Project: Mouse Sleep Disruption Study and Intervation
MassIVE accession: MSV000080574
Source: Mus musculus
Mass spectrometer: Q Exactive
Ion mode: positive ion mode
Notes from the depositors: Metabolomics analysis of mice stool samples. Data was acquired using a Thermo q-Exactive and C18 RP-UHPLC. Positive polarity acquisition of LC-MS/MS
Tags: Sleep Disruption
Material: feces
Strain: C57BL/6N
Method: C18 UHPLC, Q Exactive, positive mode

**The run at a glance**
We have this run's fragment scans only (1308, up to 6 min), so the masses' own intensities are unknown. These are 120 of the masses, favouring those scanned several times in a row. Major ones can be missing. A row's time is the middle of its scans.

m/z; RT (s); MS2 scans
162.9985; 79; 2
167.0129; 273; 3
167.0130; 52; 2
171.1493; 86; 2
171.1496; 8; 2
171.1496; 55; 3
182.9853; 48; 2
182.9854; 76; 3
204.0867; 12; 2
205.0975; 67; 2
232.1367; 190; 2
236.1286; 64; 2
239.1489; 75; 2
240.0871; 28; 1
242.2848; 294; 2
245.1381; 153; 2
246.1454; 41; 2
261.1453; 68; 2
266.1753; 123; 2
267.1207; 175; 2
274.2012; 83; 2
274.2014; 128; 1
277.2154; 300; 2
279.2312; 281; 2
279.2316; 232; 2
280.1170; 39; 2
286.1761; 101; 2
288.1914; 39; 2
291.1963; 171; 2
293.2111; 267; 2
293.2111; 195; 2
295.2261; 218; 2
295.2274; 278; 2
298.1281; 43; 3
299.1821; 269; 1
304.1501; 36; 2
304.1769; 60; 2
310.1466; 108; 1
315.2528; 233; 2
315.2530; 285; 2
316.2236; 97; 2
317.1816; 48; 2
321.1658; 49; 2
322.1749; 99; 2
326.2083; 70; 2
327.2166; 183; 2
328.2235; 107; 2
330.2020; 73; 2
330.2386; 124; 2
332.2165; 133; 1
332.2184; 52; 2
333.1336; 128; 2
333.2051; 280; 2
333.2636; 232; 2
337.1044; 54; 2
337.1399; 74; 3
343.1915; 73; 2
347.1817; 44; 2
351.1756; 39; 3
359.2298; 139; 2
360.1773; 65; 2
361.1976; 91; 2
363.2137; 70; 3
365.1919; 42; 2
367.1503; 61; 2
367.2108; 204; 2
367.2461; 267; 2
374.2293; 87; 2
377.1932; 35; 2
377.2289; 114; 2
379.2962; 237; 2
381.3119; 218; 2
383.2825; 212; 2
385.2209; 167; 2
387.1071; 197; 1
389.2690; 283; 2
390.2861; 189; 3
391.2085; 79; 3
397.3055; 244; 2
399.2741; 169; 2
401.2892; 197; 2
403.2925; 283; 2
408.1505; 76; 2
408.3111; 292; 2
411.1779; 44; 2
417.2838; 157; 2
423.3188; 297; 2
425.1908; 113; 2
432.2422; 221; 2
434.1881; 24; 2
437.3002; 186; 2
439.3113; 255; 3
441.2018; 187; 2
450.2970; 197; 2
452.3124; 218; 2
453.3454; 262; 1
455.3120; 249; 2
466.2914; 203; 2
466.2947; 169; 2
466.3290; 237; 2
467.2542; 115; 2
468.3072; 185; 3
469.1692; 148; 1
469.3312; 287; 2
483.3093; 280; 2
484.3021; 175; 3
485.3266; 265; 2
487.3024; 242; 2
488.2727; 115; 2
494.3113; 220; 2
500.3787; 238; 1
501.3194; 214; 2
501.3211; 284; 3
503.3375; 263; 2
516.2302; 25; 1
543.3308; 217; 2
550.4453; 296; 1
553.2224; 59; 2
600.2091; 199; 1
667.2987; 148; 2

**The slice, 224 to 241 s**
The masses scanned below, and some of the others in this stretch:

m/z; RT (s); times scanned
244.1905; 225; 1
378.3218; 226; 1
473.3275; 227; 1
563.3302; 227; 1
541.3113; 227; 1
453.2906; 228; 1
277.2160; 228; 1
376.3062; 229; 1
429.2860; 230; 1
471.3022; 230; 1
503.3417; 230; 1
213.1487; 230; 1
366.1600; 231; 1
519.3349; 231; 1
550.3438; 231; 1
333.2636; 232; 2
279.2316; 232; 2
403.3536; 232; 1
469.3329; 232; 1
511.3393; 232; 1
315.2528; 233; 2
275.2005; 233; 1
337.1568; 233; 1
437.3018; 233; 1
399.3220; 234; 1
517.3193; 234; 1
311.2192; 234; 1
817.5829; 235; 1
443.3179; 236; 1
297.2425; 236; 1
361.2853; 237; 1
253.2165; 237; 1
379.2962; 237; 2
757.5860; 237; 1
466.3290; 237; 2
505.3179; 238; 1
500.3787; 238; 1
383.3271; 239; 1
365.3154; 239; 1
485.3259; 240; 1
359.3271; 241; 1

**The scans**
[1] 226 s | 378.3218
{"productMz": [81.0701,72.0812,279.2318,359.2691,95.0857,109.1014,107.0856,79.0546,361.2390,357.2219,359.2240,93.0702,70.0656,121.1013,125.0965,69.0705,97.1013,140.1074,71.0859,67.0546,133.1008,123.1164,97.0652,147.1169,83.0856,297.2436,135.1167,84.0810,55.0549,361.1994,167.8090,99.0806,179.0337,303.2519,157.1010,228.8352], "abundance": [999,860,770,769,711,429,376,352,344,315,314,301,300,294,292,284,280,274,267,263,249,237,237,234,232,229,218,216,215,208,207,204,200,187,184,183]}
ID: Tentative composition C20H44NO5+. A better scan would help confirm this. Estimated probability 0.76.
Peaks:
  55.0549 = C4H7+
  67.0546 = C5H7+
  69.0705 = C5H9+
  71.0859 = C5H11+
  79.0546 = C6H7+
  81.0701 = C6H9+
  83.0856 = C6H11+
  93.0702 = C7H9+
  95.0857 = C7H11+
  97.0652 = C6H9O+
  97.1013 = C7H13+
  99.0806 = C6H11O+
  107.0856 = C8H11+
  109.1014 = C8H13+
  121.1013 = C9H13+
  123.1164 = C9H15+
  125.0965 = C8H13O+
  133.1008 = C10H13+
  135.1167 = C10H15+
  147.1169 = C11H15+
  157.1010 = C12H13+
  279.2318 = C18H31O2+
  297.2436 = C18H33O3+
  303.2519 = C17H35O4+ loss of C3H9NO

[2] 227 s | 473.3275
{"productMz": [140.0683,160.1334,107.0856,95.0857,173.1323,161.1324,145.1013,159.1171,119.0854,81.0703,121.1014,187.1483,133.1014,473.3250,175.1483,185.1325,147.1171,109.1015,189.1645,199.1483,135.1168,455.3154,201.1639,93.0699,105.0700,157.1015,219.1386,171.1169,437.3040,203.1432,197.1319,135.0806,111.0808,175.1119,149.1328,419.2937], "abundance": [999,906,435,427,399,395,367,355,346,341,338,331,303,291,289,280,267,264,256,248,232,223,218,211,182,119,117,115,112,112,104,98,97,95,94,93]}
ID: Tentative composition C29H45O5+. Estimated probability 0.78.
Peaks:
  81.0703 = C6H9+
  93.0699 = C7H9+
  95.0857 = C7H11+
  105.0700 = C8H9+
  107.0856 = C8H11+
  109.1015 = C8H13+
  111.0808 = C7H11O+
  119.0854 = C9H11+
  121.1014 = C9H13+
  133.1014 = C10H13+
  135.0806 = C9H11O+
  135.1168 = C10H15+
  145.1013 = C11H13+
  147.1171 = C11H15+
  149.1328 = C11H17+
  157.1015 = C12H13+
  159.1171 = C12H15+
  161.1324 = C12H17+
  171.1169 = C13H15+
  173.1323 = C13H17+
  175.1119 = C12H15O+
  175.1483 = C13H19+
  185.1325 = C14H17+
  187.1483 = C14H19+
  189.1645 = C14H21+
  197.1319 = C15H17+
  199.1483 = C15H19+
  201.1639 = C15H21+
  203.1432 = C14H19O+
  219.1386 = C14H19O2+
  419.2937 = C29H39O2+ loss of 3 H2O
  437.3040 = C29H41O3+ loss of 2 H2O
  455.3154 = C29H43O4+ loss of H2O
  473.3250 = precursor

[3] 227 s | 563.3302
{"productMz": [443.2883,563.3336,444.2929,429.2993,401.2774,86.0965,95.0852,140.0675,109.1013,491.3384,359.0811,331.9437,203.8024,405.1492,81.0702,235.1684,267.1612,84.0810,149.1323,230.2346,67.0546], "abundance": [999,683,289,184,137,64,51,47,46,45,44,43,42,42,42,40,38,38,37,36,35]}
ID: Mass differences fit C6H10O5 to 401.2774. Small ions: 95.0852 C7H11+, 86.0965 C5H12N+. Formula candidates: C28H48N2NaO8+, score 0.13. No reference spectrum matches.

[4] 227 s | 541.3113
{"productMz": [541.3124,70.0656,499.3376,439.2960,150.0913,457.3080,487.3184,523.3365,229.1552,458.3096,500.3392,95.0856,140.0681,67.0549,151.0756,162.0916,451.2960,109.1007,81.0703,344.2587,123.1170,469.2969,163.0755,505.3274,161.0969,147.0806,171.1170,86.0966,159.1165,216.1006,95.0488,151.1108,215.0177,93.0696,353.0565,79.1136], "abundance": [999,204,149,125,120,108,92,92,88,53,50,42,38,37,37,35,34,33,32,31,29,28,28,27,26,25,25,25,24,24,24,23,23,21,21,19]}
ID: Small ions: 171.1170 C13H15+, 159.1165 C12H15+, 123.1170 C9H15+, 109.1007 C8H13+, 95.0856 C7H11+, 93.0696 C7H9+, 86.0966 C5H12N+, 81.0703 C6H9+, 70.0656 C4H8N+, 67.0549 C5H7+. No formula scored well. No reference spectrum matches.

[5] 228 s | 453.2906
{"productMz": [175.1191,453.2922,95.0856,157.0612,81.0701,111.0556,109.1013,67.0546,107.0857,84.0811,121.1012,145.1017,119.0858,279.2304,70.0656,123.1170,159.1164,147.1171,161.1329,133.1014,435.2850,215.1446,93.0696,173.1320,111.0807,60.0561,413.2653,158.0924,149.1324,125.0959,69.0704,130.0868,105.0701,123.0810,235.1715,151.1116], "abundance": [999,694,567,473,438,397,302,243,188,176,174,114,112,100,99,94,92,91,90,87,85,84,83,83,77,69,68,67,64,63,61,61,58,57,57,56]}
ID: Small ions: 173.1320 C13H17+, 161.1329 C12H17+, 159.1164 C12H15+, 149.1324 C11H17+, 147.1171 C11H15+, 145.1017 C11H13+, 133.1014 C10H13+, 130.0868 C6H12NO2+, 123.1170 C9H15+, 123.0810 C8H11O+, 121.1012 C9H13+, 119.0858 C9H11+, 111.0556 C5H7N2O+, 109.1013 C8H13+, 107.0857 C8H11+, 105.0701 C8H9+, 95.0856 C7H11+, 93.0696 C7H9+, 84.0811 C5H10N+, 81.0701 C6H9+, 70.0656 C4H8N+, 69.0704 C5H9+, 67.0546 C5H7+. No formula scored well. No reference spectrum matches.

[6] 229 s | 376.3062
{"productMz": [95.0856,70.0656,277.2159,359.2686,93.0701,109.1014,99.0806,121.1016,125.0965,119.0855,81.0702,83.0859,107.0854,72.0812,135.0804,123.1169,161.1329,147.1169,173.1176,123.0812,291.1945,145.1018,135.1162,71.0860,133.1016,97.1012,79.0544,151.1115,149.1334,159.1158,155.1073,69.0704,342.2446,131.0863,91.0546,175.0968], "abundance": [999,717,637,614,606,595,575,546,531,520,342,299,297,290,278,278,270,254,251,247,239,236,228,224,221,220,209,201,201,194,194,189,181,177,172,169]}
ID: Formula candidates: C20H42NO5+, score 0.72. If C20H42NO5+: assigned product ions: 277.2159 C18H29O2+, 175.0968 C8H15O4+, 173.1176 C9H17O3+, 161.1329 C12H17+, 155.1073 C9H15O2+, 151.1115 C10H15O+, 149.1334 C11H17+, 147.1169 C11H15+, 145.1018 C11H13+, 135.1162 C10H15+, 135.0804 C9H11O+, 133.1016 C10H13+, 131.0863 C10H11+, 125.0965 C8H13O+, 123.1169 C9H15+, 123.0812 C8H11O+, 121.1016 C9H13+, 119.0855 C9H11+, 109.1014 C8H13+, 107.0854 C8H11+, 99.0806 C6H11O+, 97.1012 C7H13+, 95.0856 C7H11+, 93.0701 C7H9+, 91.0546 C7H7+, 83.0859 C6H11+, 81.0702 C6H9+, 79.0544 C6H7+, 71.0860 C5H11+, 69.0704 C5H9+. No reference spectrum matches.

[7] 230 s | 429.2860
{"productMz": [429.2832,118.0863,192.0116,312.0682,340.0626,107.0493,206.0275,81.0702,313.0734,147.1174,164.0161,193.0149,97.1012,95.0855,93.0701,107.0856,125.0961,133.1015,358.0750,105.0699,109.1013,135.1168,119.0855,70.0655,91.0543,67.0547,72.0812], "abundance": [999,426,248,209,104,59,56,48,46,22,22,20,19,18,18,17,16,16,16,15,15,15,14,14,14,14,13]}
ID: Small ions: 147.1174 C11H15+, 118.0863 C5H12NO2+, 81.0702 C6H9+. No formula scored well. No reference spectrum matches.

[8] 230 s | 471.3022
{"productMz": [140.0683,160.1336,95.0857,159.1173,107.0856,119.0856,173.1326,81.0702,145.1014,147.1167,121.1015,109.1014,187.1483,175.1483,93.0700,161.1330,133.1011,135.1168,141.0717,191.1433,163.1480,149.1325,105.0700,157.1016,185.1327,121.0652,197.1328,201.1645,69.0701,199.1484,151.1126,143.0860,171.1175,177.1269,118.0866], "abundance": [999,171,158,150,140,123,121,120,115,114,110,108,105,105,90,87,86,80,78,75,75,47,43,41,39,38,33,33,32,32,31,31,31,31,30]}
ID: Small ions: 173.1326 C13H17+, 163.1480 C12H19+, 161.1330 C12H17+, 159.1173 C12H15+, 147.1167 C11H15+, 145.1014 C11H13+, 135.1168 C10H15+, 133.1011 C10H13+, 121.1015 C9H13+, 119.0856 C9H11+, 109.1014 C8H13+, 107.0856 C8H11+, 95.0857 C7H11+, 93.0700 C7H9+, 81.0702 C6H9+. No formula scored well. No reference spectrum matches.

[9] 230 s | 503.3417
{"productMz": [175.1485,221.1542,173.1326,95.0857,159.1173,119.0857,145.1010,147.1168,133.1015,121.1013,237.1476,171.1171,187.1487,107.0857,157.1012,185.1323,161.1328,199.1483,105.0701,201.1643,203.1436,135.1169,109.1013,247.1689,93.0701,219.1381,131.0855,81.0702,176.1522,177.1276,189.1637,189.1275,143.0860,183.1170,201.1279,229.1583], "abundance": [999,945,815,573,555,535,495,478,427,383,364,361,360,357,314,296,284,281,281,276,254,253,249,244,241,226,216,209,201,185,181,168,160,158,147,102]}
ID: Small ions: 173.1326 C13H17+, 171.1171 C13H15+, 161.1328 C12H17+, 159.1173 C12H15+, 157.1012 C12H13+, 147.1168 C11H15+, 145.1010 C11H13+, 143.0860 C11H11+, 135.1169 C10H15+, 133.1015 C10H13+, 131.0855 C10H11+, 121.1013 C9H13+, 119.0857 C9H11+, 109.1013 C8H13+, 107.0857 C8H11+, 105.0701 C8H9+, 95.0857 C7H11+, 93.0701 C7H9+, 81.0702 C6H9+. Formula candidates: C27H51O6S+, score 0.08. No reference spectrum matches.

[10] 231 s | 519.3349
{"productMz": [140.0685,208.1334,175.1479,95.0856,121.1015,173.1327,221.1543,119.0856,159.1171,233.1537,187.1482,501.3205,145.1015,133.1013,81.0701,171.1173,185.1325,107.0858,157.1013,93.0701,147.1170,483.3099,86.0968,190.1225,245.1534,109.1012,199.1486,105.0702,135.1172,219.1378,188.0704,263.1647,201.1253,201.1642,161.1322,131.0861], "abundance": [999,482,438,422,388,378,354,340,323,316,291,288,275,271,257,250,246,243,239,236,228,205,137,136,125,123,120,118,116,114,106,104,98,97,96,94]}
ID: Small ions: 173.1327 C13H17+, 171.1173 C13H15+, 161.1322 C12H17+, 159.1171 C12H15+, 157.1013 C12H13+, 147.1170 C11H15+, 145.1015 C11H13+, 135.1172 C10H15+, 133.1013 C10H13+, 131.0861 C10H11+, 121.1015 C9H13+, 119.0856 C9H11+, 109.1012 C8H13+, 107.0858 C8H11+, 105.0702 C8H9+, 95.0856 C7H11+, 93.0701 C7H9+, 86.0968 C5H12N+, 81.0701 C6H9+. No formula scored well. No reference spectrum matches.

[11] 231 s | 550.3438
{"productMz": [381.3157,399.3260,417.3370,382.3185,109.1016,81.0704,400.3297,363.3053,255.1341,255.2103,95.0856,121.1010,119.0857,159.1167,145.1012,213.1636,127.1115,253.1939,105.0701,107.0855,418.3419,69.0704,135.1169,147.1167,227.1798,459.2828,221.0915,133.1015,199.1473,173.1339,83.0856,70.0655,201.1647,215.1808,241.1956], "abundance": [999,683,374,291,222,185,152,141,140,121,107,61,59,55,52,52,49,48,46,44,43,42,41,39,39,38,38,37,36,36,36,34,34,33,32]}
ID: C27H52NO8S+; most likely C27H48O8S as [M+NH4]+. No structure assigned.

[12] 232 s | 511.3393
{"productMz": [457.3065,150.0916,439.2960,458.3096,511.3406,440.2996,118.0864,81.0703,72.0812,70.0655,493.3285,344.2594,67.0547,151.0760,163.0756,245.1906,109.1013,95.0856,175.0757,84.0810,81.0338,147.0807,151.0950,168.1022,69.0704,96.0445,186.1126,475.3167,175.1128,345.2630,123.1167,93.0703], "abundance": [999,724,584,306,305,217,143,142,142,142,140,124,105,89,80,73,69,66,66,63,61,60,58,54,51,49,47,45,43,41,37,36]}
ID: C27H47N2O7+; most likely C27H46N2O7 as [M+H]+. No structure assigned. A better scan would help confirm this. Estimated probability 0.72.
Peaks:
  67.0547 = C5H7+
  69.0704 = C5H9+
  70.0655 = C4H8N+
  72.0812 = C4H10N+
  81.0338 = C5H5O+
  81.0703 = C6H9+
  84.0810 = C5H10N+
  95.0856 = C7H11+
  96.0445 = C5H6NO+
  109.1013 = C8H13+
  118.0864 = C5H12NO2+
  147.0807 = C10H11O+
  150.0916 = C9H12NO+
  151.0760 = C9H11O2+
  163.0756 = C10H11O2+
  168.1022 = C9H14NO2+
  175.0757 = C11H11O2+
  175.1128 = C12H15O+
  186.1126 = C9H16NO3+
  245.1906 = C17H25O+
  344.2594 = C22H34NO2+
  439.2960 = C27H39N2O3+
  457.3065 = C27H41N2O4+ loss of 3 H2O
  475.3167 = C27H43N2O5+ loss of 2 H2O
  493.3285 = C27H45N2O6+ loss of H2O
  511.3406 = precursor

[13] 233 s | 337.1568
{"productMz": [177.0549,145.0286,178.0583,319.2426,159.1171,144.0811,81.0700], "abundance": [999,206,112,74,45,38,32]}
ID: Tentatively COc1cc(C=CC(=O)NCCc2c[nH]c3ccccc23)ccc1O (C20H20N2O3, [M+H]+). Estimated probability 0.57.
Peaks:
  145.0286 = C9H5O2+
  159.1171 = C12H15+
  177.0549 = C10H9O3+
Chance of each structure for C20H20N2O3 [M+H]+:
  COc1cc(C=CC(=O)NCCc2c[nH]c3ccccc23)ccc1O: 0.57
  other: 0.43

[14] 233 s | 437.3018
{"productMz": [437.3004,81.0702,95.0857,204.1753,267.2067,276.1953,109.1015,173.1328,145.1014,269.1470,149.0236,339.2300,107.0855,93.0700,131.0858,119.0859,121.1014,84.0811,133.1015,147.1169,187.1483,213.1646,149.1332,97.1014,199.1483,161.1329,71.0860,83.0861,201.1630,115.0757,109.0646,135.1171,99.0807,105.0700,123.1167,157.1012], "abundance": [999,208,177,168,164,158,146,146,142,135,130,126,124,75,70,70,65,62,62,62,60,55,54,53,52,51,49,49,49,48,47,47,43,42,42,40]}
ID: Tentative composition C24H41N2O5+. A better scan would help confirm this. Estimated probability 0.55.
Peaks:
  71.0860 = C5H11+
  81.0702 = C6H9+
  83.0861 = C6H11+
  84.0811 = C5H10N+
  93.0700 = C7H9+
  95.0857 = C7H11+
  97.1014 = C7H13+
  99.0807 = C6H11O+
  105.0700 = C8H9+
  107.0855 = C8H11+
  109.0646 = C7H9O+
  109.1015 = C8H13+
  115.0757 = C6H11O2+
  119.0859 = C9H11+
  121.1014 = C9H13+
  123.1167 = C9H15+
  131.0858 = C10H11+
  133.1015 = C10H13+
  135.1171 = C10H15+
  145.1014 = C11H13+
  147.1169 = C11H15+
  149.0236 = C8H5O3+
  149.1332 = C11H17+
  157.1012 = C12H13+
  161.1329 = C12H17+
  173.1328 = C13H17+
  187.1483 = C14H19+
  199.1483 = C15H19+
  201.1630 = C15H21+
  204.1753 = C14H22N+
  213.1646 = C16H21+
  267.2067 = C15H27N2O2+
  276.1953 = C17H26NO2+
  339.2300 = C18H31N2O4+ loss of C6H10O
  437.3004 = precursor

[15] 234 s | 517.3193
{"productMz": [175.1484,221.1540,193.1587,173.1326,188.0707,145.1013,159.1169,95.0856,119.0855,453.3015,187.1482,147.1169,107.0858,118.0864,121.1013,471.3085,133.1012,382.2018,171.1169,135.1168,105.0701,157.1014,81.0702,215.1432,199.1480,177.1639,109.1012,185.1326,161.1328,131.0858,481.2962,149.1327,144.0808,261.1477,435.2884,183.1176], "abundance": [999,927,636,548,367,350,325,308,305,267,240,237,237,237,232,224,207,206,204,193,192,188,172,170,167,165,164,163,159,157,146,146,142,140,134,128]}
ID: C30H45O7+; most likely C30H44O7 as [M+H]+. No structure assigned. Estimated probability 0.86. Likely class: Prenol lipids.
Peaks:
  81.0702 = C6H9+
  95.0856 = C7H11+
  105.0701 = C8H9+
  107.0858 = C8H11+
  109.1012 = C8H13+
  119.0855 = C9H11+
  121.1013 = C9H13+
  131.0858 = C10H11+
  133.1012 = C10H13+
  135.1168 = C10H15+
  145.1013 = C11H13+
  147.1169 = C11H15+
  149.1327 = C11H17+
  157.1014 = C12H13+
  159.1169 = C12H15+
  161.1328 = C12H17+
  171.1169 = C13H15+
  173.1326 = C13H17+
  175.1484 = C13H19+
  177.1639 = C13H21+
  183.1176 = C14H15+
  185.1326 = C14H17+
  187.1482 = C14H19+
  193.1587 = C13H21O+
  199.1480 = C15H19+
  215.1432 = C15H19O+
  221.1540 = C14H21O2+
  261.1477 = C16H21O3+
  435.2884 = C29H39O3+
  453.3015 = C29H41O4+ loss of CH2O2 + H2O
  471.3085 = C29H43O5+ loss of CH2O2
  481.2962 = C30H41O5+ loss of 2 H2O

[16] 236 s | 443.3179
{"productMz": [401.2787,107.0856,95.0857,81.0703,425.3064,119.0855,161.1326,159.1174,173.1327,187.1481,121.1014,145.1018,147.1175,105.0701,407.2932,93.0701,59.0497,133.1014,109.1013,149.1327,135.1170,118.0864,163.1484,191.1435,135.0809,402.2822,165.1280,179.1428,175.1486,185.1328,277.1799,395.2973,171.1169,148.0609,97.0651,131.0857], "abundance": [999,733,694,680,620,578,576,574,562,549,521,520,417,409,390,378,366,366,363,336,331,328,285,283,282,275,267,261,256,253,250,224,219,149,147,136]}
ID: Mass differences fit H2O to 425.3064. Small ions: 173.1327 C13H17+, 171.1169 C13H15+, 165.1280 C11H17O+, 163.1484 C12H19+, 161.1326 C12H17+, 159.1174 C12H15+, 149.1327 C11H17+, 147.1175 C11H15+, 145.1018 C11H13+, 135.1170 C10H15+, 135.0809 C9H11O+, 133.1014 C10H13+, 131.0857 C10H11+, 121.1014 C9H13+, 119.0855 C9H11+, 118.0864 C5H12NO2+, 109.1013 C8H13+, 107.0856 C8H11+, 105.0701 C8H9+, 95.0857 C7H11+, 93.0701 C7H9+, 81.0703 C6H9+, 59.0497 C3H7O+. No formula scored well. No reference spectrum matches.

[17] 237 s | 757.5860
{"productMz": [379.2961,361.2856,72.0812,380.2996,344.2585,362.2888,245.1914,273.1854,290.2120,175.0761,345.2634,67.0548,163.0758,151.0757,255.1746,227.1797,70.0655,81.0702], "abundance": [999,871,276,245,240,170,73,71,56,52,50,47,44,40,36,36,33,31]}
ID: Tentative composition C44H77N4O6+. Estimated probability 0.58.
Peaks:
  67.0548 = C5H7+
  72.0812 = C4H10N+
  163.0758 = C10H11O2+
  175.0761 = C11H11O2+
  245.1914 = C17H25O+
  273.1854 = C18H25O2+
  290.2120 = C18H28NO2+
  344.2585 = C22H34NO2+
  361.2856 = C22H37N2O2+
  379.2961 = C22H39N2O3+

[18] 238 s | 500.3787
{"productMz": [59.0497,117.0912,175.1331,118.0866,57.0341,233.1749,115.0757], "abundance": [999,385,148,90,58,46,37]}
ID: [M+NH4]+ of C24H50O9, probably PPG (8), CC(O)COC(C)COC(C)COC(C)COC(C)COC(C)COC(C)COC(C)CO. Estimated probability 0.72.
Peaks:
  57.0341 = C3H5O+
  59.0497 = C3H7O+
  117.0912 = C6H13O2+
  175.1331 = C9H19O3+
  233.1749 = C12H25O4+
Chance of each structure for C24H50O9 [M+NH4]+:
  PPG (8), CC(O)COC(C)COC(C)COC(C)COC(C)COC(C)COC(C)COC(C)CO: 0.72
  CC(O)COC(C)COC(C)COC(C)COCC(C)OCC(C)OCC(C)OCC(C)O: 0.06
  other: 0.22

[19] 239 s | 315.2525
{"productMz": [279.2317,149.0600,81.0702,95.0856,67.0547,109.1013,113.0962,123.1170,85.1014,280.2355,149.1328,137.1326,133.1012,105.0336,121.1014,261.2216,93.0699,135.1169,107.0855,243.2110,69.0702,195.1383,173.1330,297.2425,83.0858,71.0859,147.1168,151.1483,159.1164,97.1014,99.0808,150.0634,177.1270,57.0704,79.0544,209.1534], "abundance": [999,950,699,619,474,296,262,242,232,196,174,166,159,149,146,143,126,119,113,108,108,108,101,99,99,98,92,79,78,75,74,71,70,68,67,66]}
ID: Tentatively the lipid FA 18:1;O2 (C18H34O4, [M+H]+). Estimated probability 0.51.
Peaks:
  57.0704 = C4H9+
  67.0547 = C5H7+
  69.0702 = C5H9+
  71.0859 = C5H11+
  79.0544 = C6H7+
  81.0702 = C6H9+
  83.0858 = C6H11+
  85.1014 = C6H13+
  93.0699 = C7H9+
  95.0856 = C7H11+
  97.1014 = C7H13+
  99.0808 = C6H11O+
  105.0336 = C7H5O+
  107.0855 = C8H11+
  109.1013 = C8H13+
  113.0962 = C7H13O+
  121.1014 = C9H13+
  123.1170 = C9H15+
  133.1012 = C10H13+
  135.1169 = C10H15+
  137.1326 = C10H17+
  147.1168 = C11H15+
  149.1328 = C11H17+
  151.1483 = C11H19+
  159.1164 = C12H15+
  173.1330 = C13H17+
  243.2110 = C18H27+
  261.2216 = C18H29O+ loss of 3 H2O
  279.2317 = C18H31O2+ loss of 2 H2O
  297.2425 = C18H33O3+ loss of H2O

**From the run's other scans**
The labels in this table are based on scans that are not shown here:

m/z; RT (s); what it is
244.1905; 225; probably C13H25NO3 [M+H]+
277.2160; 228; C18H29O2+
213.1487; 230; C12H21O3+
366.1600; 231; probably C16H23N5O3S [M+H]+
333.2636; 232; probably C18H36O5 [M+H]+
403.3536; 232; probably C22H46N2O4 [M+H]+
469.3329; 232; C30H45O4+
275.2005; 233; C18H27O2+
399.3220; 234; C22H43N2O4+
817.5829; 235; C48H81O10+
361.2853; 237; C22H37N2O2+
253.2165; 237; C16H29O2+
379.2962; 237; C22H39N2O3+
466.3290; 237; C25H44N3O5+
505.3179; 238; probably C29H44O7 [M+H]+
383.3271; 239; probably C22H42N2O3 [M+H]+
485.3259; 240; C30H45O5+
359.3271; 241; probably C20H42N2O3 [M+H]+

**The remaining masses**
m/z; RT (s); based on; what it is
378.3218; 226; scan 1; tentatively C20H44NO5+
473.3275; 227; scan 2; tentatively C29H45O5+
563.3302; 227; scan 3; unknown
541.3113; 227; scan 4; unknown
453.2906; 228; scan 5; unknown
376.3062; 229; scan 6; unknown
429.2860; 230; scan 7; unknown
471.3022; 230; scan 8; unknown
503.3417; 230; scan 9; unknown
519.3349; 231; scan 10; unknown
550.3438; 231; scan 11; probably C27H48O8S [M+NH4]+
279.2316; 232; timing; probably [M+H-2H2O]+ of the molecule that gives 315.2528 (tentatively FA 18:1;O2)
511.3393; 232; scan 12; probably C27H46N2O7 [M+H]+
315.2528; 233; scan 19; tentatively FA 18:1;O2, C18H34O4 [M+H]+
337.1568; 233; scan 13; tentatively COc1cc(C=CC(=O)NCCc2c[nH]c3ccccc23)ccc1O, C20H20N2O3 [M+H]+
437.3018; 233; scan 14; tentatively C24H41N2O5+
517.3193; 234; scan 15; probably C30H44O7 [M+H]+
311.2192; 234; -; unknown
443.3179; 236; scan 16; unknown
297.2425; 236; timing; probably [M+H-H2O]+ of the molecule that gives 315.2528 (tentatively FA 18:1;O2)
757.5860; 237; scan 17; tentatively C44H77N4O6+
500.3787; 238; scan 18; likely PPG (8), C24H50O9 [M+NH4]+, usually a lab contaminant
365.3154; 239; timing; probably [M+H-H2O]+ of the molecule that gives 383.3271 (C22H42N2O3)

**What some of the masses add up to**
- At 233 s, 3 masses probably come from one molecule, tentatively FA 18:1;O2 (C18H34O4): 315.2528 [M+H]+, 297.2425 [M+H-H2O]+ and 279.2316 [M+H-2H2O]+.
- At 239 s, 2 masses probably come from one molecule, C22H42N2O3: 383.3271 [M+H]+ and 365.3154 [M+H-H2O]+.